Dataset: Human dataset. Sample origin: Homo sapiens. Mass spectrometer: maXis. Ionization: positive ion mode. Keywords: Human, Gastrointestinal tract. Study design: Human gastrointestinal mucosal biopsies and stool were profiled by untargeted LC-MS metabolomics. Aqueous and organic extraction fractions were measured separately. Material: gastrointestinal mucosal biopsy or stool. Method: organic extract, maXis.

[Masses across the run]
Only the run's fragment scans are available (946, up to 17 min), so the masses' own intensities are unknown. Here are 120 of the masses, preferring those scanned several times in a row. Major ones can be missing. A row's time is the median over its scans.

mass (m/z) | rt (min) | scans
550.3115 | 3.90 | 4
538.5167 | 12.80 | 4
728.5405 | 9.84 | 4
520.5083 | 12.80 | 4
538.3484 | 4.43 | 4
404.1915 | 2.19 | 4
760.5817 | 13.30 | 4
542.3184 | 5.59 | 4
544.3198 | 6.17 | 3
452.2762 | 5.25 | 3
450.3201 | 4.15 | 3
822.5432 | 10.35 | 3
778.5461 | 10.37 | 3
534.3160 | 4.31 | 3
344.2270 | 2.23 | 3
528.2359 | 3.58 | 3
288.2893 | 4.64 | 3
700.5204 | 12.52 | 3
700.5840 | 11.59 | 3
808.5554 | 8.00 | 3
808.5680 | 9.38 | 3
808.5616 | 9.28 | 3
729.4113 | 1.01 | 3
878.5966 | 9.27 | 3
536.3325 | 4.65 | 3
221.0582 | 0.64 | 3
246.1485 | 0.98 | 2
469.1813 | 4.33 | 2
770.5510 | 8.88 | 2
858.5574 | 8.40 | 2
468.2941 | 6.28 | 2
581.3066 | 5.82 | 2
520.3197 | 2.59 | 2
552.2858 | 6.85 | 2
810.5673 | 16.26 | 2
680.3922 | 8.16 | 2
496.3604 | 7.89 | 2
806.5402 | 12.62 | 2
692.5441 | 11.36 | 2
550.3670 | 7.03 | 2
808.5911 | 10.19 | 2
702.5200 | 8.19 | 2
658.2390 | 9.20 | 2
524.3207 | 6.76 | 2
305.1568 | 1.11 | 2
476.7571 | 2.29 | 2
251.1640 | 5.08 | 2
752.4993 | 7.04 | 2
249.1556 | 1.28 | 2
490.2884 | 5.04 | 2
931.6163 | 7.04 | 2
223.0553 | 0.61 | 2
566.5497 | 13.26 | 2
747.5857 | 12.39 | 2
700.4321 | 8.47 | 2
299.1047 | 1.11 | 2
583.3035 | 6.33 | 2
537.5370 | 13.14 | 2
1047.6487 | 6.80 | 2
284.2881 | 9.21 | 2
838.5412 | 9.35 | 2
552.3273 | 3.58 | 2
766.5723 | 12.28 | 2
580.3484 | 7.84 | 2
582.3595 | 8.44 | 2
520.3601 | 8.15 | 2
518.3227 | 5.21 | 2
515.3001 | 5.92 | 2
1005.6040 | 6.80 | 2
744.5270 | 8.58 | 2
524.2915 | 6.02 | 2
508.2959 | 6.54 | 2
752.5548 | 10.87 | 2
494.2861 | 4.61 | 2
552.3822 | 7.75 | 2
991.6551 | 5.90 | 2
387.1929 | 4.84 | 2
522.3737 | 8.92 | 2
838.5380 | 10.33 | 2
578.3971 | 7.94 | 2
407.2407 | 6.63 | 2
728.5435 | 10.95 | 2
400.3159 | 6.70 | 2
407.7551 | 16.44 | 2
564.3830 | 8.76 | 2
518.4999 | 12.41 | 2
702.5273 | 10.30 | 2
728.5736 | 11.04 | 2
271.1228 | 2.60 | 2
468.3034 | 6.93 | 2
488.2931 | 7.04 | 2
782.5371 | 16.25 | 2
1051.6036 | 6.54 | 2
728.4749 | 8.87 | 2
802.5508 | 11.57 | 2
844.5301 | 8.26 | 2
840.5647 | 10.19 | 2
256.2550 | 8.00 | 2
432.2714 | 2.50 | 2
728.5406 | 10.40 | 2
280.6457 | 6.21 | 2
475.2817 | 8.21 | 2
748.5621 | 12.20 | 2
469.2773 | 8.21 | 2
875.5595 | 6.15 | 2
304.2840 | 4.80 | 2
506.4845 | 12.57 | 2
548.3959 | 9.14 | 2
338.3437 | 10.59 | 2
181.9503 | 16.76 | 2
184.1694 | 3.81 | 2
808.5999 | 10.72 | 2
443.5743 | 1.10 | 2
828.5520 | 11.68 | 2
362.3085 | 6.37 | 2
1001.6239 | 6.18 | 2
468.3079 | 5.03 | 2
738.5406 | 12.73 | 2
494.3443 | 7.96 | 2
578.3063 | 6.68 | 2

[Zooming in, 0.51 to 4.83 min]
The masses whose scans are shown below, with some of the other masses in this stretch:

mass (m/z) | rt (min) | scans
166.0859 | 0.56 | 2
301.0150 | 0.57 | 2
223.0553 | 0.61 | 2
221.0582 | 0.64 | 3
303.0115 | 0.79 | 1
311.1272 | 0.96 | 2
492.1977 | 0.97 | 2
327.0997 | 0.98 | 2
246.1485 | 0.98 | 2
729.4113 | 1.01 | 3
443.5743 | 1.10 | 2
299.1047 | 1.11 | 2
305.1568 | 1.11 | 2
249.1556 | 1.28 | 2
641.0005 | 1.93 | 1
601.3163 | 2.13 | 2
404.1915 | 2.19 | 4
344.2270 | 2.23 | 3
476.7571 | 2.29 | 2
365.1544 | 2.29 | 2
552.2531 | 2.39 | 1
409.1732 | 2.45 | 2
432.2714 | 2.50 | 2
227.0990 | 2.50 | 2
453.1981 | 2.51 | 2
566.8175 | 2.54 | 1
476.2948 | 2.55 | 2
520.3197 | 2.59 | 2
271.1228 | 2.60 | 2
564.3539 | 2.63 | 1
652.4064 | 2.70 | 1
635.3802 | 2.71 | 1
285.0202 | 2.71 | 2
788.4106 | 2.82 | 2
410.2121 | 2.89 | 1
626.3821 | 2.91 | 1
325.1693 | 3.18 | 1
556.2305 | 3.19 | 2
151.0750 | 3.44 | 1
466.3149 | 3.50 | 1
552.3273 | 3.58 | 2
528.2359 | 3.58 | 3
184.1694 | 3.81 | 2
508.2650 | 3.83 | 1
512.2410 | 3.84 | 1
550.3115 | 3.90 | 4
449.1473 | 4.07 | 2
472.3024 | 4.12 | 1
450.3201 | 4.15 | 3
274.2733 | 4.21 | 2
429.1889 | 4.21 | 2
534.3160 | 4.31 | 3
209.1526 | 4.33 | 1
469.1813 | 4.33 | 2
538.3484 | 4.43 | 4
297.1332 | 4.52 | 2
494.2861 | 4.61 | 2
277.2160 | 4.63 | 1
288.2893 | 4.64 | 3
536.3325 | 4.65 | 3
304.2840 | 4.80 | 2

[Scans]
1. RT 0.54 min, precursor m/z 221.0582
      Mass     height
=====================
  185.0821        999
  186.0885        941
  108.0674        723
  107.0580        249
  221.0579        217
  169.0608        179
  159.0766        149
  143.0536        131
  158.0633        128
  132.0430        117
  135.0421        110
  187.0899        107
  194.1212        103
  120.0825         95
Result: Ion C10H10ClN4+, likely [M+H]+ of C10H9ClN4; structure open.
Assigned peaks: 108.0674 C6H8N2+•; 132.0430 C6H4N4+•; 185.0821 C10H9N4+ loss of HCl; 186.0885 C10H10N4+•; 221.0579 C10H10ClN4+ (precursor)

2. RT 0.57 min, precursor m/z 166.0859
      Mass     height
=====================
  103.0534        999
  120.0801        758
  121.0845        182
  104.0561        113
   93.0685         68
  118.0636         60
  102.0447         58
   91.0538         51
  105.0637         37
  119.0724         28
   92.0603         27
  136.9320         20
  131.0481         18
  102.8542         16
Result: Likely Phenylalanine, NC(Cc1ccccc1)C(=O)O (C9H11NO2, [M+H]+). Likely class: Carboxylic acids and derivatives. A better scan would help confirm this.
Possible structures for C9H11NO2 [M+H]+ (probability): Phenylalanine, NC(Cc1ccccc1)C(=O)O 0.90; other 0.10
Assigned peaks: 91.0538 C7H7+ benzyl/tropylium; 103.0534 C8H7+ loss of CH5NO2; 120.0801 C8H10N+ phenylalanine immonium

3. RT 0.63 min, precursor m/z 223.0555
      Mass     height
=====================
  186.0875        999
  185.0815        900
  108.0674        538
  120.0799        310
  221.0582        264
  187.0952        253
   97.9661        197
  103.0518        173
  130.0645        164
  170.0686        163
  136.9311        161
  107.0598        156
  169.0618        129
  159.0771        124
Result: Best ion formula, uncertain: C10H10ClN4+. What was isolated is the M+2 isotope of that ion.

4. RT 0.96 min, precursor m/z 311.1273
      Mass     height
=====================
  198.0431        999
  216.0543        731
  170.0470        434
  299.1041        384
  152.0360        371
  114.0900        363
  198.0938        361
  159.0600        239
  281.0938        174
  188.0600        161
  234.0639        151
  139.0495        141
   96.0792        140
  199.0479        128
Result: By mass alone: 139.0495 C6H7N2O2+.

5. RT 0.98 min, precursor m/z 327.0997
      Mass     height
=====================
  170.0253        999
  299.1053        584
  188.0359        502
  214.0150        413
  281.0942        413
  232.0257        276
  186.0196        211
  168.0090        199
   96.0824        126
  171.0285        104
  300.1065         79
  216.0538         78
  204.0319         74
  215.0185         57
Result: Neutral losses: CO to 299.1053, CH2O2 to 281.0942.

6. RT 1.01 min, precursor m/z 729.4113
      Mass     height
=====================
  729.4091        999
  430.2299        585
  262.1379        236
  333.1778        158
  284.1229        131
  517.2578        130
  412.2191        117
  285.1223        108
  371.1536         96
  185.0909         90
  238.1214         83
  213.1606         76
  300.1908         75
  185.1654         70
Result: Ion C32H57N8O11+, likely [M+H]+ of C32H56N8O11; structure open.
Assigned peaks: 185.0909 C8H13N2O3+; 238.1214 C16H16NO+; 262.1379 C10H20N3O5+; 285.1223 C16H17N2O3+; 729.4091 C32H57N8O11+ (precursor)

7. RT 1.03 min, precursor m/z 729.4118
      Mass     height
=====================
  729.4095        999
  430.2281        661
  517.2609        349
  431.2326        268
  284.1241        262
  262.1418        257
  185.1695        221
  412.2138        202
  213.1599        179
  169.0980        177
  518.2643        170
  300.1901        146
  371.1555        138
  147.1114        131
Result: Ion C32H57N8O11+, likely [M+H]+ of C32H56N8O11; structure open.
Assigned peaks: 147.1114 C6H15N2O2+; 213.1599 C11H21N2O2+; 262.1418 C15H20NO3+; 300.1901 C14H26N3O4+; 412.2138 C13H30N7O8+; 729.4095 C32H57N8O11+ (precursor)

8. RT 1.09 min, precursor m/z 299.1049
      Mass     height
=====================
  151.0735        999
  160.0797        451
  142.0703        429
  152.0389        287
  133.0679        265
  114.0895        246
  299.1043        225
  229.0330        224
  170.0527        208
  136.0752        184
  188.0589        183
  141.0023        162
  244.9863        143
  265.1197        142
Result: By mass alone: 136.0752 C8H10NO+. Commonly read as 136.0752 (tyrosine immonium), though other structures fit.

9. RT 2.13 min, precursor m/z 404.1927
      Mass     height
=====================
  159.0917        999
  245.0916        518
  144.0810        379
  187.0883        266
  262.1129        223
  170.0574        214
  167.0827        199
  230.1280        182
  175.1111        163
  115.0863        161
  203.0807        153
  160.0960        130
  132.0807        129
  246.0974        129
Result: Best ion formula, uncertain: C19H26N5O5+.
Possible structures for C19H25N5O5 [M+H]+ (probability): CC(NC(=O)C(N)Cc1c[nH]c2ccccc12)C(=O)NC(CCC(N)=O)C(=O)O 0.05; CC(NC(=O)C(N)Cc1c[nH]c2ccccc12)C(=O)NC(C)C(=O)NCC(=O)O (in silico) 0.04; CC(N)C(=O)NC(Cc1c[nH]c2ccccc12)C(=O)NC(CCC(N)=O)C(=O)O 0.04; CC(NC(=O)C(CCC(N)=O)NC(=O)C(N)Cc1c[nH]c2ccccc12)C(=O)O 0.03; CC(N)C(=O)NC(C)C(=O)NC(Cc1c[nH]c2ccccc12)C(=O)NCC(=O)O (in silico) 0.03; other 0.81
Assigned peaks: 115.0863 C5H11N2O+; 132.0807 C9H10N+; 144.0810 C10H10N+; 159.0917 C10H11N2+; 175.1111 C12H15O+; 203.0807 C11H11N2O2+; 230.1280 C13H16N3O+; 245.0916 C13H13N2O3+; 262.1129 C8H16N5O5+

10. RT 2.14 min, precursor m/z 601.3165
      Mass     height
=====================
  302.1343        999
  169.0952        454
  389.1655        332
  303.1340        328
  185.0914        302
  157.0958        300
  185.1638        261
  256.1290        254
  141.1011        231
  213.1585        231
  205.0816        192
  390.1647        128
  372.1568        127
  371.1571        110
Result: Ion C26H45N6O10+, likely [M+H]+ of C26H44N6O10; structure open. Likely class: Polypeptides.
Assigned peaks: 141.1011 C7H13N2O+; 157.0958 C7H13N2O2+; 169.0952 C6H11N5O+•; 185.0914 C8H13N2O3+; 185.1638 C10H21N2O+; 213.1585 C11H21N2O2+; 256.1290 C11H18N3O4+; 302.1343 C12H20N3O6+; 371.1571 C17H25NO8+•; 389.1655 C15H25N4O8+; 390.1647 C21H26O7+•

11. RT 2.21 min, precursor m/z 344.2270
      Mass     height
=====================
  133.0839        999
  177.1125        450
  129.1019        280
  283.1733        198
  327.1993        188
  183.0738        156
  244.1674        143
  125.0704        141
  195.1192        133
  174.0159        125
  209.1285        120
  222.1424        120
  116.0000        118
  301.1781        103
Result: Best ion formula, uncertain: C14H34NO8+. Much of the strong signal is not assigned to this ion.

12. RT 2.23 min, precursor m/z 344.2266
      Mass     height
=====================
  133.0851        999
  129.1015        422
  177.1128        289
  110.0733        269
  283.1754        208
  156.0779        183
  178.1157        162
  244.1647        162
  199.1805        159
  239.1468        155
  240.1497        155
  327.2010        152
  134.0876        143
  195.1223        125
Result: [M+NH4]+ of C14H30O8; best candidate, uncertain: heptaethylene glycol, OCCOCCOCCOCCOCCOCCOCCO.

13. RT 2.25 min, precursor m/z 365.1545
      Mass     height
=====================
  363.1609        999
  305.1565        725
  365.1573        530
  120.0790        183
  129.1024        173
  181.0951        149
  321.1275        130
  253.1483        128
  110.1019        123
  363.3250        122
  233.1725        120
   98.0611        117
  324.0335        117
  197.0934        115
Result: By mass alone: 129.1024 C6H13N2O+.

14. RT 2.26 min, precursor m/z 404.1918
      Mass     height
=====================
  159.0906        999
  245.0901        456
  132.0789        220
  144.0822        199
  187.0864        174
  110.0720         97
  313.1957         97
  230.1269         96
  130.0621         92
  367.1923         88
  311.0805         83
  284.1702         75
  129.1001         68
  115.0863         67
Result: Best ion formula, uncertain: C19H26N5O5+.
Assigned peaks: 115.0863 C5H11N2O+; 159.0906 C10H11N2+; 187.0864 C11H11N2O+; 230.1269 C13H16N3O+; 284.1702 C12H22N5O3+

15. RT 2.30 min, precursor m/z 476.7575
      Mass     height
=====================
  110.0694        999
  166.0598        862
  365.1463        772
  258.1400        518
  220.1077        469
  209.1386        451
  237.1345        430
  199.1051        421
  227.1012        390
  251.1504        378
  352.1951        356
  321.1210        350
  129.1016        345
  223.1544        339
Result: Unassigned.

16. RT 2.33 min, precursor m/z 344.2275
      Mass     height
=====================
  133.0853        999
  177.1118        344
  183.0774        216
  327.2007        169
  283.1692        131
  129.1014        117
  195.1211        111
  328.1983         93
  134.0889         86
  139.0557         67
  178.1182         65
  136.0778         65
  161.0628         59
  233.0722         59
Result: [M+NH4]+ of C14H30O8; best candidate, uncertain: heptaethylene glycol, OCCOCCOCCOCCOCCOCCOCCO.
Possible structures for C14H30O8 [M+NH4]+ (probability): heptaethylene glycol, OCCOCCOCCOCCOCCOCCOCCO 0.58; other 0.42
Assigned peaks: 133.0853 C6H13O3+; 177.1118 C8H17O4+; 195.1211 C8H19O5+; 327.2007 C14H31O8+ loss of NH3

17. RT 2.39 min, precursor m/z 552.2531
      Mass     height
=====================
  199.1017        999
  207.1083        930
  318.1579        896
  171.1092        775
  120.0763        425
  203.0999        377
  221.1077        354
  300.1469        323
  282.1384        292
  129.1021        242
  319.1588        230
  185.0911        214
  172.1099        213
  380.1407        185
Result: By mass alone: 129.1021 C6H13N2O+.

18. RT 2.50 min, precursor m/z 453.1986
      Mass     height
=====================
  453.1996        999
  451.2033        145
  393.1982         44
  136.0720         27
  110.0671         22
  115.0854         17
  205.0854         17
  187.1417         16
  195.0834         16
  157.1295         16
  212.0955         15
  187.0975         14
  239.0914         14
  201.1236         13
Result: By mass alone: 115.0854 C5H11N2O+.

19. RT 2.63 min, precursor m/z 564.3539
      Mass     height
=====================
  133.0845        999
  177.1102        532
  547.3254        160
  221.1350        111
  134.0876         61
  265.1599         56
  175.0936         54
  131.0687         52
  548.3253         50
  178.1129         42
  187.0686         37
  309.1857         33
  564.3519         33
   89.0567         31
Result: Likely dodecaethylene glycol, OCCOCCOCCOCCOCCOCCOCCOCCOCCOCCOCCOCCO (C24H50O13, [M+NH4]+). A better scan would help confirm this.
Possible structures for C24H50O13 [M+NH4]+ (probability): dodecaethylene glycol, OCCOCCOCCOCCOCCOCCOCCOCCOCCOCCOCCOCCO 0.74; COC(COCCOCCOCCOCCOCCOCCOCCOCCOCCOCCO)OC 0.03; OCCOCCOCCOCCOCCOCCCCOCCOCCOCCOCCOCCOO 0.03; other 0.20
Assigned peaks: 133.0845 C6H13O3+; 548.3253 C23H50NO13+ loss of CH4; 564.3519 C24H54NO13+ (precursor)

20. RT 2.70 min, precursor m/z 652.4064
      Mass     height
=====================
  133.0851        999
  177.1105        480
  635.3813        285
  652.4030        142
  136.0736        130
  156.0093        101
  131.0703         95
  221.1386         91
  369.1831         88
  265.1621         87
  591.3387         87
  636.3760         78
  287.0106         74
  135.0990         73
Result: [M+NH4]+ of C28H58O15; best candidate, uncertain: HO-PEG14-OH, OCCOCCOCCOCCOCCOCCOCCOCCOCCOCCOCCOCCOCCOCCO.
Possible structures for C28H58O15 [M+NH4]+ (probability): HO-PEG14-OH, OCCOCCOCCOCCOCCOCCOCCOCCOCCOCCOCCOCCOCCOCCO 0.55; other 0.45
Assigned peaks: 131.0703 C6H11O3+; 133.0851 C6H13O3+; 221.1386 C10H21O5+; 265.1621 C12H25O6+; 635.3813 C28H59O15+ loss of NH3; 636.3760 C27H58NO15+ loss of CH4; 652.4030 C28H62NO15+ (precursor)

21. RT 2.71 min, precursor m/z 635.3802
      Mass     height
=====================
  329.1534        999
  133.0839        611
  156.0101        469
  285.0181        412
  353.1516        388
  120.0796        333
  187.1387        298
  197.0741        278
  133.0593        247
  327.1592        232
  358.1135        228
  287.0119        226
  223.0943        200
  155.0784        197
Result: Elutes with scan 20, and the two masses fit one molecule, C28H58O15, as [M+NH4]+ there and [M+H]+ here. Without that clue: By mass alone: 120.0796 C8H10N+. Commonly read as 120.0796 (phenylalanine immonium), though other structures fit.

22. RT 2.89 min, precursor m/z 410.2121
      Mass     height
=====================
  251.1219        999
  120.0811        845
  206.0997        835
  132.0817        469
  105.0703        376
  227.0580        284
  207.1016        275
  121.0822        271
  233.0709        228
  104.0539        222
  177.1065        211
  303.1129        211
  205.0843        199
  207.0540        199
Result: Best ion formula, uncertain: C20H32N3O4S+. A better scan would help confirm this.

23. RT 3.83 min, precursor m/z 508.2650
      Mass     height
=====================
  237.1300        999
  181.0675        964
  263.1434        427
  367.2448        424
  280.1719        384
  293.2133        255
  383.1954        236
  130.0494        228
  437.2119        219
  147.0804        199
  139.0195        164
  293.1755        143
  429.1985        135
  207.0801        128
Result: Neutral losses: C2H8NO4P to 367.2448. By mass alone: 130.0494 C5H8NO3+.

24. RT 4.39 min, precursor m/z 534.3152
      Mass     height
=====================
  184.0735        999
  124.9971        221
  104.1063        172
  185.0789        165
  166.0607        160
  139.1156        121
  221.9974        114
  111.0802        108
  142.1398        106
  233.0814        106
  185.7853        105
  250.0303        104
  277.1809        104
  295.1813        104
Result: Composition C26H49NO8P+; not identified further. A better scan would help confirm this.
Assigned peaks: 104.1063 C5H14NO+; 111.0802 C7H11O+; 277.1809 C20H23N+•

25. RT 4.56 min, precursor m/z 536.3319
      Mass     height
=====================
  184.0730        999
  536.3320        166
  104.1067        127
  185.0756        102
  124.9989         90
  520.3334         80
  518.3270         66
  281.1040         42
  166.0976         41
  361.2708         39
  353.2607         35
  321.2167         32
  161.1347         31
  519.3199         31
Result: Likely the lipid PC 18:1 (C26H50NO8P, [M+H]+).
Assigned peaks: 104.1067 C5H14NO+; 124.9989 C2H6O4P+; 536.3320 C26H51NO8P+ (precursor)

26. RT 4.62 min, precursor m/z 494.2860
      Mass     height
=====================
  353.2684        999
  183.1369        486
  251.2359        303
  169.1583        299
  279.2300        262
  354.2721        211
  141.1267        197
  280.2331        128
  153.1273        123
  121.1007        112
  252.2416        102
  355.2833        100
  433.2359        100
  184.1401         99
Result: Best ion formula, uncertain: C23H45NO8P+.
Assigned peaks: 121.1007 C9H13+; 141.1267 C9H17O+; 153.1273 C10H17O+; 169.1583 C11H21O+; 183.1369 C11H19O2+; 251.2359 C17H31O+; 279.2300 C18H31O2+; 353.2684 C21H37O4+; 355.2833 C21H39O4+

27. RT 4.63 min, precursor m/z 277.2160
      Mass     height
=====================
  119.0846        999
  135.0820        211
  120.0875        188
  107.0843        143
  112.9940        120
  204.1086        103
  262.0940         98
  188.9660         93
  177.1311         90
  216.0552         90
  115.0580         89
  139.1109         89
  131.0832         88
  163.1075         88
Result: Best ion formula, uncertain: C18H29O2+.
Assigned peaks: 107.0843 C8H11+; 119.0846 C9H11+; 139.1109 C9H15O+

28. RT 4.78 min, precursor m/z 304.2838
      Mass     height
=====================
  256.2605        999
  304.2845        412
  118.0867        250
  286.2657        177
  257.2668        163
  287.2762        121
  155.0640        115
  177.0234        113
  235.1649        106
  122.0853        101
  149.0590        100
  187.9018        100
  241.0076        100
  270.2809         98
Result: Best ion formula, uncertain: C17H38NO3+. Much of the strong signal is not assigned to this ion.

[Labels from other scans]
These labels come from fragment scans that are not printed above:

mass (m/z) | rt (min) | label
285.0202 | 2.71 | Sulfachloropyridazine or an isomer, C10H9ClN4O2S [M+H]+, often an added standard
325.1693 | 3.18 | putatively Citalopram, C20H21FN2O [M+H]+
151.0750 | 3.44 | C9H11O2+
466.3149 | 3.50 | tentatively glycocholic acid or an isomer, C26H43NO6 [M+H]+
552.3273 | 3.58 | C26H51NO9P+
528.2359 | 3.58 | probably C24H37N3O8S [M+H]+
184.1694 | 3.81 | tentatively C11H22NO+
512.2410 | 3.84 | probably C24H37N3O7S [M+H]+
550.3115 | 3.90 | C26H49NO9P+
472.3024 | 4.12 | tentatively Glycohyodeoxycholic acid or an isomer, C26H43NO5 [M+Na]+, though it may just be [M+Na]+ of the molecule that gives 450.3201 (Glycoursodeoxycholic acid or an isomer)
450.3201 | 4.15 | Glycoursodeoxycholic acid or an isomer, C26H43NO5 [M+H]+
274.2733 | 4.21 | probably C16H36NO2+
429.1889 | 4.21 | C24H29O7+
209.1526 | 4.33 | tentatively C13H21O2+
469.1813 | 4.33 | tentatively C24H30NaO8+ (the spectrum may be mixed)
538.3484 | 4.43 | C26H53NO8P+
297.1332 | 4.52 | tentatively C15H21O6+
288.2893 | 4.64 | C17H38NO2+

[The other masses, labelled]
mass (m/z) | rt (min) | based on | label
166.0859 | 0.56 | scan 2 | likely Phenylalanine, C9H11NO2 [M+H]+
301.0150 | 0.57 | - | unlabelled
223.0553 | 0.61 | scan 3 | perhaps an isotope peak of C10H10ClN4+
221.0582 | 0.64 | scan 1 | probably C10H9ClN4 [M+H]+
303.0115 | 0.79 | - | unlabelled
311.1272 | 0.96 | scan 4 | unlabelled
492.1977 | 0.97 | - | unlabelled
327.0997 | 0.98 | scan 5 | unlabelled
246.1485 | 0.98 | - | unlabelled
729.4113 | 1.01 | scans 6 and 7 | probably C32H56N8O11 [M+H]+
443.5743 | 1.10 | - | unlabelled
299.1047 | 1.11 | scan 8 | unlabelled
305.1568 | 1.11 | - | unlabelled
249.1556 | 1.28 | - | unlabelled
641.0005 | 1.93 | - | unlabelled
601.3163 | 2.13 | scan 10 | probably C26H44N6O10 [M+H]+
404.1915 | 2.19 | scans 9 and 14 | tentatively C19H26N5O5+
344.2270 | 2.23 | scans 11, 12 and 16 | tentatively heptaethylene glycol, C14H30O8 [M+NH4]+, usually a lab contaminant
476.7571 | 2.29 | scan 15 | unlabelled
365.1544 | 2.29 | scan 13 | unlabelled
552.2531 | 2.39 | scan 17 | unlabelled
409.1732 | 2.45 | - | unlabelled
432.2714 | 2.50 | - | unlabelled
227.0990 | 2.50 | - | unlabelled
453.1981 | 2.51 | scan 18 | unlabelled
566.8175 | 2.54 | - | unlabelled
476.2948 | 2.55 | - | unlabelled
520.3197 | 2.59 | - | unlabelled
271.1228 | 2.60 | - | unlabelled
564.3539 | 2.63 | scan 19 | likely dodecaethylene glycol, C24H50O13 [M+NH4]+, usually a lab contaminant
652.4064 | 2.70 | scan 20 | tentatively HO-PEG14-OH, C28H58O15 [M+NH4]+, usually a lab contaminant
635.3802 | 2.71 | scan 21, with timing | probably [M+H]+ of the molecule that gives 652.4064 (tentatively HO-PEG14-OH), usually a lab contaminant
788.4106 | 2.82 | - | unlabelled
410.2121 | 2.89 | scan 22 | tentatively C20H32N3O4S+
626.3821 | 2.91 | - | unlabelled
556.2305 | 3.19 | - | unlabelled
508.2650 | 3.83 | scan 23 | unlabelled
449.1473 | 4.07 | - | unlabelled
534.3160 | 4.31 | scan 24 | probably C26H49NO8P+
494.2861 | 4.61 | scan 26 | tentatively C23H45NO8P+
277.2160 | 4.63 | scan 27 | tentatively C18H29O2+
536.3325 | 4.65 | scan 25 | likely PC 18:1, C26H50NO8P [M+H]+
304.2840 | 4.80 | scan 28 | tentatively C17H38NO3+ (the spectrum may be mixed)

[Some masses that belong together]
- At 2.70 min, 2 masses probably come from one molecule, tentatively HO-PEG14-OH (C28H58O15), usually a lab contaminant: 652.4064 [M+NH4]+ and 635.3802 [M+H]+.